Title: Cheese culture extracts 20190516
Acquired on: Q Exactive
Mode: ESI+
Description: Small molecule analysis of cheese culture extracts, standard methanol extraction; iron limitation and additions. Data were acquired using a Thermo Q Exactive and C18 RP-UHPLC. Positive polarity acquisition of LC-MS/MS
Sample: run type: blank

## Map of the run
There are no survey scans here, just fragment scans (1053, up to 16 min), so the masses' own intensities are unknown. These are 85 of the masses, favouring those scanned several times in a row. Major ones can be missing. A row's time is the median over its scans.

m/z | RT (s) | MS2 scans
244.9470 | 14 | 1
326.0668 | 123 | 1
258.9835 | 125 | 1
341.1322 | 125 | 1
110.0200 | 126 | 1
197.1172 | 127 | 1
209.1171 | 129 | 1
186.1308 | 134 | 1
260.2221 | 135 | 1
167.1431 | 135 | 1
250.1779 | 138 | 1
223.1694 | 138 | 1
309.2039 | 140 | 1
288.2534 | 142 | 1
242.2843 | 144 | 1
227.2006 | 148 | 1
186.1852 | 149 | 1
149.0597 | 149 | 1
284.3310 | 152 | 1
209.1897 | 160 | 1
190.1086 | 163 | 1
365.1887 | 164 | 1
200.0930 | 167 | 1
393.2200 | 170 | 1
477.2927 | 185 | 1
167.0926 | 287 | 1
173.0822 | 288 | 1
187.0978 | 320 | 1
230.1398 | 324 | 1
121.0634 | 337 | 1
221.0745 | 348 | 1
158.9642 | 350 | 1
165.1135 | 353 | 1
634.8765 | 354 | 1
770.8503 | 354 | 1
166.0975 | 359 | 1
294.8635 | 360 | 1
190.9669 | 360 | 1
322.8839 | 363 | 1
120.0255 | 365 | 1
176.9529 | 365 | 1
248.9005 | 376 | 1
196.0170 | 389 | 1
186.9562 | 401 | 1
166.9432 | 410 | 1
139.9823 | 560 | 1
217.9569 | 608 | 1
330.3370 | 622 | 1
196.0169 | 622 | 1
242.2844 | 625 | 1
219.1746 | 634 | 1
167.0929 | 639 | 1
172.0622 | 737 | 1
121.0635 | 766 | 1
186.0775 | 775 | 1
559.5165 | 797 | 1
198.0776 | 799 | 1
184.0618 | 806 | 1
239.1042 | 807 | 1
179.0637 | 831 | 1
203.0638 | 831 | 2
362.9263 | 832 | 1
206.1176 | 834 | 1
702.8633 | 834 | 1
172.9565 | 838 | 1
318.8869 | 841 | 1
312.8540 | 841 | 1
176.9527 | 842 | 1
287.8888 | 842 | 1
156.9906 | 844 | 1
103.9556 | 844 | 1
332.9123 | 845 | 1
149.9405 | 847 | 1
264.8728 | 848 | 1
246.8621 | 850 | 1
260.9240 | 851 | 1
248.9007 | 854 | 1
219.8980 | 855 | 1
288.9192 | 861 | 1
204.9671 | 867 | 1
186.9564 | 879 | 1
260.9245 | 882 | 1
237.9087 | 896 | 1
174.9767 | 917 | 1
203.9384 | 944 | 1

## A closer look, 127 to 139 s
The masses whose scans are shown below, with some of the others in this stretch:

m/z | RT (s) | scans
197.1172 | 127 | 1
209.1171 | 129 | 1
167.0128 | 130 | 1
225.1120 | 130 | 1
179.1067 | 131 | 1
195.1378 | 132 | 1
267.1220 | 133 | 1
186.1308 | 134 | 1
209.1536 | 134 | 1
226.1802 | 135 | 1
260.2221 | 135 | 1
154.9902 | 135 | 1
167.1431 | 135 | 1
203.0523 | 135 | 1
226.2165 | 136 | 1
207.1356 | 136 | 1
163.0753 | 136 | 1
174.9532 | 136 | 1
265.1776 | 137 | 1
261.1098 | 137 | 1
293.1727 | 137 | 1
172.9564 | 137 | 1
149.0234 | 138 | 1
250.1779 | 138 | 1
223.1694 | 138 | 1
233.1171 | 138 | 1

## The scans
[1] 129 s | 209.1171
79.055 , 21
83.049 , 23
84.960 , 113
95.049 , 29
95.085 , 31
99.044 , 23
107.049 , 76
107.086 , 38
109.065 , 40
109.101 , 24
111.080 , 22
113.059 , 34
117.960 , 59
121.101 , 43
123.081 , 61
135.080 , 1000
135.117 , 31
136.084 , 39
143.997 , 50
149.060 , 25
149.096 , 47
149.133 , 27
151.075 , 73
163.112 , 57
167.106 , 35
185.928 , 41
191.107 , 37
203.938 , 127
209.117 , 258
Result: Tentative composition C12H17O3+. The call may need more than this one scan. Confidence 0.83.
Fragment ions:
  107.049 C7H7O+
  121.101 C9H13+ (loss of C3H4O3)
  123.081 C8H11O+ (loss of C4H6O2)
  135.080 C9H11O+ (loss of C3H6O2)
  149.096 C10H13O+ (loss of C2H4O2)
  151.075 C9H11O2+ (loss of C3H6O)
  163.112 C11H15O+ (loss of CH2O2)
  209.117 C12H17O3+ precursor

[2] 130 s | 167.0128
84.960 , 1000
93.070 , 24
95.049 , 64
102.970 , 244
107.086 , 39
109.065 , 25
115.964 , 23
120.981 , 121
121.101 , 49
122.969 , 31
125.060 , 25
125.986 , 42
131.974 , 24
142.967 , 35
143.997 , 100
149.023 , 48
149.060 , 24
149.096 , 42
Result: Reads as inorganic or metal-containing ion. Confidence 0.80.

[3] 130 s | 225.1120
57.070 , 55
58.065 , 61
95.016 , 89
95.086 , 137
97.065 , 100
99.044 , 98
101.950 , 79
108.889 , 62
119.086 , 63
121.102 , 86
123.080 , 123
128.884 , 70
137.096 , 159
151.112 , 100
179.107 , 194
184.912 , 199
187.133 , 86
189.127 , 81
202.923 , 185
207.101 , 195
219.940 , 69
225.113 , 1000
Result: Tentative composition C12H17O4+. Confidence 0.86.
Fragment ions:
  57.070 C4H9+
  95.086 C7H11+
  97.065 C6H9O+
  99.044 C5H7O2+
  119.086 C9H11+
  121.102 C9H13+
  123.080 C8H11O+
  137.096 C9H13O+ (loss of C3H4O3)
  151.112 C10H15O+ (loss of C2H2O3)
  179.107 C11H15O2+ (loss of CH2O2)
  207.101 C12H15O3+ (loss of H2O)
  225.113 C12H17O4+ precursor

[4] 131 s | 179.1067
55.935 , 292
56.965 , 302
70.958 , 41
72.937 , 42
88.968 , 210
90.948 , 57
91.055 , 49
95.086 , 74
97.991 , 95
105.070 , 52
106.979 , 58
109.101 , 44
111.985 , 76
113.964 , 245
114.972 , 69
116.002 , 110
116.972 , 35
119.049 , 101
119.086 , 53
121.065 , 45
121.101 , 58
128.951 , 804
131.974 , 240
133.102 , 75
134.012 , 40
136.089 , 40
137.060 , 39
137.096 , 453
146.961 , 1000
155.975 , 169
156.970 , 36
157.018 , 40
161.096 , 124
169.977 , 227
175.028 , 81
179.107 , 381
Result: Ion C11H15O2+, likely [M+H]+ of C11H14O2; structure open. Some main peaks are unassigned, so the spectrum may be mixed.

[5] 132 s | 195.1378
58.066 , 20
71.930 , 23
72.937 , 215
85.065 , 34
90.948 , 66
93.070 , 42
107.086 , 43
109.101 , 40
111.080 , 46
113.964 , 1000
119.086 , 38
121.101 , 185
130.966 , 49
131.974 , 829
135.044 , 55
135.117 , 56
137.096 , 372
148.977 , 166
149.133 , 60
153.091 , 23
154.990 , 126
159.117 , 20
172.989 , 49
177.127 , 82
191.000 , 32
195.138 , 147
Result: The ion is C12H19O2+. Some main peaks are unassigned, so the spectrum may be mixed.

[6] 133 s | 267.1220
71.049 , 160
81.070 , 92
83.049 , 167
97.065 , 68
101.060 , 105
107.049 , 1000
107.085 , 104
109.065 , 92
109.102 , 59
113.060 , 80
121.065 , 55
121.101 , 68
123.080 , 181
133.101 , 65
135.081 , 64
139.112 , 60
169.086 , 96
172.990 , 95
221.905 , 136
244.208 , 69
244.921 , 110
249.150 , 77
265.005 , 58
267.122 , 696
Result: The ion is C14H19O5+. Confidence 0.99.
Fragment ions:
  71.049 C4H7O+
  81.070 C6H9+
  83.049 C5H7O+
  97.065 C6H9O+
  101.060 C5H9O2+
  107.049 C7H7O+
  107.085 C8H11+
  109.065 C7H9O+
  109.102 C8H13+
  113.060 C6H9O2+
  121.065 C8H9O+
  121.101 C9H13+
  123.080 C8H11O+
  133.101 C10H13+
  135.081 C9H11O+
  139.112 C9H15O+
  169.086 C9H13O3+ (loss of C5H6O2)
  267.122 C14H19O5+ precursor

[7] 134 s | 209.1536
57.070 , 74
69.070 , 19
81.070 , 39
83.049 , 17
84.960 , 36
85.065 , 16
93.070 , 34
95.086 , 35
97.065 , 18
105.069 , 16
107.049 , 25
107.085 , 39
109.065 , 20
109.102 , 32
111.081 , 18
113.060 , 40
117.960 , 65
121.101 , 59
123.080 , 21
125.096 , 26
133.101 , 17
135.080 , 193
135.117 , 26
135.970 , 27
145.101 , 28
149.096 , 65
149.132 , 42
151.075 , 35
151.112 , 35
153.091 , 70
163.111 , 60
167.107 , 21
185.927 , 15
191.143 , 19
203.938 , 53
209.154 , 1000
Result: The ion is C13H21O2+. Confidence 1.00.
Fragment ions:
  57.070 C4H9+
  69.070 C5H9+
  81.070 C6H9+
  83.049 C5H7O+
  85.065 C5H9O+
  93.070 C7H9+
  95.086 C7H11+
  97.065 C6H9O+
  105.069 C8H9+
  107.049 C7H7O+
  107.085 C8H11+
  109.065 C7H9O+
  109.102 C8H13+
  111.081 C7H11O+ (loss of C6H10O)
  113.060 C6H9O2+ (loss of C7H12)
  121.101 C9H13+ (loss of C4H8O2)
  123.080 C8H11O+ (loss of C5H10O)
  125.096 C8H13O+ (loss of C5H8O)
  133.101 C10H13+ (loss of C3H8O2)
  135.080 C9H11O+ (loss of C4H10O)
  135.117 C10H15+ (loss of C3H6O2)
  145.101 C11H13+
  149.096 C10H13O+ (loss of C3H8O)
  149.132 C11H17+ (loss of C2H4O2)
  151.075 C9H11O2+ (loss of C4H10)
  151.112 C10H15O+ (loss of C3H6O)
  153.091 C9H13O2+ (loss of C4H8)
  163.111 C11H15O+ (loss of C2H6O)
  167.107 C10H15O2+ (loss of C3H6)
  191.143 C13H19O+ (loss of H2O)
  209.154 C13H21O2+ precursor

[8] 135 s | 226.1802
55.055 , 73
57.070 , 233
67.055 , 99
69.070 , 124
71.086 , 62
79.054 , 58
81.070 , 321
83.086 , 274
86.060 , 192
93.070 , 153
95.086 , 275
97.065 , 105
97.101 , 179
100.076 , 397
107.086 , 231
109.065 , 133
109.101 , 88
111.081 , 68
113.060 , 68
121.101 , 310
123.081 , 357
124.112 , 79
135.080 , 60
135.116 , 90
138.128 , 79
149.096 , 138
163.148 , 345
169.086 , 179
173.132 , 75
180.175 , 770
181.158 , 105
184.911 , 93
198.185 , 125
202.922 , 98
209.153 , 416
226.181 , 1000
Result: The ion is C13H24NO2+. Confidence 1.00.
Fragment ions:
  55.055 C4H7+
  57.070 C4H9+
  67.055 C5H7+
  69.070 C5H9+
  71.086 C5H11+
  79.054 C6H7+
  81.070 C6H9+
  83.086 C6H11+
  86.060 C4H8NO+
  93.070 C7H9+
  95.086 C7H11+
  97.065 C6H9O+
  97.101 C7H13+
  100.076 C5H10NO+
  107.086 C8H11+
  109.065 C7H9O+
  109.101 C8H13+
  111.081 C7H11O+
  113.060 C6H9O2+
  121.101 C9H13+
  123.081 C8H11O+
  124.112 C8H14N+
  135.116 C10H15+ (loss of C3H9NO2)
  138.128 C9H16N+ (loss of C4H8O2)
  149.096 C10H13O+
  163.148 C12H19+ (loss of CH5NO2)
  173.132 C13H17+ (loss of 2 H2O + NH3)
  180.175 C12H22N+ (loss of CH2O2)
  198.185 C12H24NO+ (loss of CO)
  209.153 C13H21O2+ (loss of NH3)
  226.181 C13H24NO2+ precursor

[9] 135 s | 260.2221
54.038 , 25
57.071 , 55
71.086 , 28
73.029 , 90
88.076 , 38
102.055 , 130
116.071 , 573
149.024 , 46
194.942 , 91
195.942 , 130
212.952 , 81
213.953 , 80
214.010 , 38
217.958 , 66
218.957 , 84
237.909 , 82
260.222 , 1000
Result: Ion C14H30NO3+, likely [M+H]+ of C14H29NO3; structure open. Confidence 0.91.
Fragment ions:
  57.071 C4H9+
  71.086 C5H11+
  73.029 C3H5O2+
  88.076 C4H10NO+
  102.055 C4H8NO2+
  116.071 C5H10NO2+
  260.222 C14H30NO3+ precursor

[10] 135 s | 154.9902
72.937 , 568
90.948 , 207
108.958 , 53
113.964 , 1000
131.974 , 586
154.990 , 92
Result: Reads as inorganic or metal-containing ion. Confidence 0.80.

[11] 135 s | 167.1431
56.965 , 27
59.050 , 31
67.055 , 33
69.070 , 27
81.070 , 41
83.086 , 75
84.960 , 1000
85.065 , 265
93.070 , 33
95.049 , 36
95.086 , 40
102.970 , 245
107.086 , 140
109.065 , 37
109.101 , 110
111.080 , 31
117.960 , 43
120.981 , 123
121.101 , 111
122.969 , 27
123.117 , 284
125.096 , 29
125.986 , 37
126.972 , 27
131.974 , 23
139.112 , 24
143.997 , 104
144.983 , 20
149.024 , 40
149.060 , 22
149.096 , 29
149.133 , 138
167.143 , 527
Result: The ion is C11H19O+.

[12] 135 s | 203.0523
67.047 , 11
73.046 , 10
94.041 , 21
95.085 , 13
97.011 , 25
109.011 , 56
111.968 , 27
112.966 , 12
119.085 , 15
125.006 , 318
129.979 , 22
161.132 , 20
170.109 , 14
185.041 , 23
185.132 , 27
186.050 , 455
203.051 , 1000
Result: Neutral losses: C6H6 to 125.006. Tentative formulas, best first: C12H11OS+ 0.91. The first would be C12H10OS as [M+H]+. Under C12H11OS+: assigned ions: 185.041 C12H9S+, 125.006 C6H5OS+, 109.011 C6H5S+, 97.011 C5H5S+. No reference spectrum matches.

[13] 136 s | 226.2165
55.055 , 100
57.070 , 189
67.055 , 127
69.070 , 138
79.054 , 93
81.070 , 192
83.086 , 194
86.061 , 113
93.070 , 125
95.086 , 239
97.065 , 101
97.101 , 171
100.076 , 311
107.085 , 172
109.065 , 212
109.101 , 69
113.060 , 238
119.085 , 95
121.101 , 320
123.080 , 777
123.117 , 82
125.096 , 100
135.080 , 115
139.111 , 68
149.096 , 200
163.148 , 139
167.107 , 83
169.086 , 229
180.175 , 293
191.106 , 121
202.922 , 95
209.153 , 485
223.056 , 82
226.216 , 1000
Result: Tentative composition C14H28NO+. Confidence 0.74.
Fragment ions:
  55.055 C4H7+
  57.070 C4H9+
  67.055 C5H7+
  69.070 C5H9+
  79.054 C6H7+
  81.070 C6H9+
  83.086 C6H11+
  86.061 C4H8NO+
  93.070 C7H9+
  95.086 C7H11+
  97.065 C6H9O+
  97.101 C7H13+
  100.076 C5H10NO+
  107.085 C8H11+
  109.065 C7H9O+
  109.101 C8H13+
  119.085 C9H11+
  121.101 C9H13+
  123.080 C8H11O+
  123.117 C9H15+
  125.096 C8H13O+
  139.111 C9H15O+ (loss of C5H13N)
  163.148 C12H19+
  180.175 C12H22N+ (loss of C2H6O)
  226.216 C14H28NO+ precursor

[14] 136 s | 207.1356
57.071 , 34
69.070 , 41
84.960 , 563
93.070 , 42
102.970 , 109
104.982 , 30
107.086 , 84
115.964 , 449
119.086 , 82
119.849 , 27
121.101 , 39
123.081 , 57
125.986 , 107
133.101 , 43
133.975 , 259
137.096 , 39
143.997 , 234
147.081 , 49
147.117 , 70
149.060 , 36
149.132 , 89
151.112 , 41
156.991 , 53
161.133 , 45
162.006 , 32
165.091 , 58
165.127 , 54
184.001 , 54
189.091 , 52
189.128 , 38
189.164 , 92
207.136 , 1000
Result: Tentative composition C11H20NaO2+. Another ion of the same compound would help confirm this. Some main peaks are unassigned, so the spectrum may be mixed.

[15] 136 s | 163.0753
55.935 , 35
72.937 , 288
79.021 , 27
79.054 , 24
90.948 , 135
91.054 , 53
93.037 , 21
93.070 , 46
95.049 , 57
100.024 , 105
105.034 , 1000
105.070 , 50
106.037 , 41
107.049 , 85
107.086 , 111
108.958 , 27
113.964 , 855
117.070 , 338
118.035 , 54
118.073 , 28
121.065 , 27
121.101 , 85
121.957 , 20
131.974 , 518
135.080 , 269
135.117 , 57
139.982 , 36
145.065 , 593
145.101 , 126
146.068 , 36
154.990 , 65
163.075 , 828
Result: Tentative composition C10H11O2+. Confidence 0.63.
Chance of each structure for C10H10O2 [M+H]+:
  Benzoylacetone, CC(=O)CC(=O)c1ccccc1, p=0.24
  other, p=0.76
Fragment ions:
  91.054 C7H7+ (loss of C3H4O2)
  93.070 C7H9+ (loss of C3H2O2)
  95.049 C6H7O+ (loss of C4H4O)
  105.034 C7H5O+ (loss of C3H6O)
  105.070 C8H9+ (loss of C2H2O2)
  107.049 C7H7O+ (loss of C3H4O)
  107.086 C8H11+ (loss of C2O2)
  117.070 C9H9+ (loss of CH2O2)
  135.080 C9H11O+ (loss of CO)
  145.065 C10H9O+ (loss of H2O)
  163.075 C10H11O2+ precursor

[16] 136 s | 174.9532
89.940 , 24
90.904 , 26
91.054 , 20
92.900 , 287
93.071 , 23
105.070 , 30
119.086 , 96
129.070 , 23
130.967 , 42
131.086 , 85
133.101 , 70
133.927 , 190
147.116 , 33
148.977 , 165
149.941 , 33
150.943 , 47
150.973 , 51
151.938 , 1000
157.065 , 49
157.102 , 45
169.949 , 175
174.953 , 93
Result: Reads as inorganic or metal-containing ion. Confidence 0.80.

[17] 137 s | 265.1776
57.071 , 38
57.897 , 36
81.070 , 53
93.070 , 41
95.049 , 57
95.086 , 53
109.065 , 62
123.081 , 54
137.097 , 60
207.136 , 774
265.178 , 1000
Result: Tentative composition C14H26NaO3+. Confidence 0.73.
Fragment ions:
  57.071 C4H9+
  81.070 C6H9+
  93.070 C7H9+
  95.049 C6H7O+
  95.086 C7H11+
  109.065 C7H9O+
  123.081 C8H11O+
  137.097 C9H13O+
  207.136 C11H20NaO2+ (loss of C3H6O)
  265.178 C14H26NaO3+ precursor

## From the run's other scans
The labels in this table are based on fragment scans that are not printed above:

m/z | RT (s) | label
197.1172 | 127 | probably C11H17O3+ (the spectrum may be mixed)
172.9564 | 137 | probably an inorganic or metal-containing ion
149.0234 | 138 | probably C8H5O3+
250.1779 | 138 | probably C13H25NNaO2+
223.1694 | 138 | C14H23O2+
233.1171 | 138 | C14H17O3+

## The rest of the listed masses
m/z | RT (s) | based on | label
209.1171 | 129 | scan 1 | tentatively C12H17O3+
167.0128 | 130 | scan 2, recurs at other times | probably an inorganic or metal-containing ion (perhaps background, or a peak's tail)
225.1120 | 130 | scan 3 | tentatively C12H17O4+
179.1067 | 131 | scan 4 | probably C11H14O2 [M+H]+ (the spectrum may be mixed)
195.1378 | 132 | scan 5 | probably C12H19O2+ (the spectrum may be mixed)
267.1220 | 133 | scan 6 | C14H19O5+
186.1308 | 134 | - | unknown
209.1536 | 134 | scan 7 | C13H21O2+
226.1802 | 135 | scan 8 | C13H24NO2+
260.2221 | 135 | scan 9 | probably C14H29NO3 [M+H]+
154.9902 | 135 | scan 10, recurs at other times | probably an inorganic or metal-containing ion (perhaps background, or a peak's tail)
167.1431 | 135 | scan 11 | probably C11H19O+
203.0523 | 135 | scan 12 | unknown
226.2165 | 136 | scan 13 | tentatively C14H28NO+
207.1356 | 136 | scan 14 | tentatively C11H20NaO2+ (the spectrum may be mixed)
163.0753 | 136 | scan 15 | tentatively C10H11O2+
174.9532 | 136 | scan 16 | probably an inorganic or metal-containing ion
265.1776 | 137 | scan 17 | tentatively C14H26NaO3+
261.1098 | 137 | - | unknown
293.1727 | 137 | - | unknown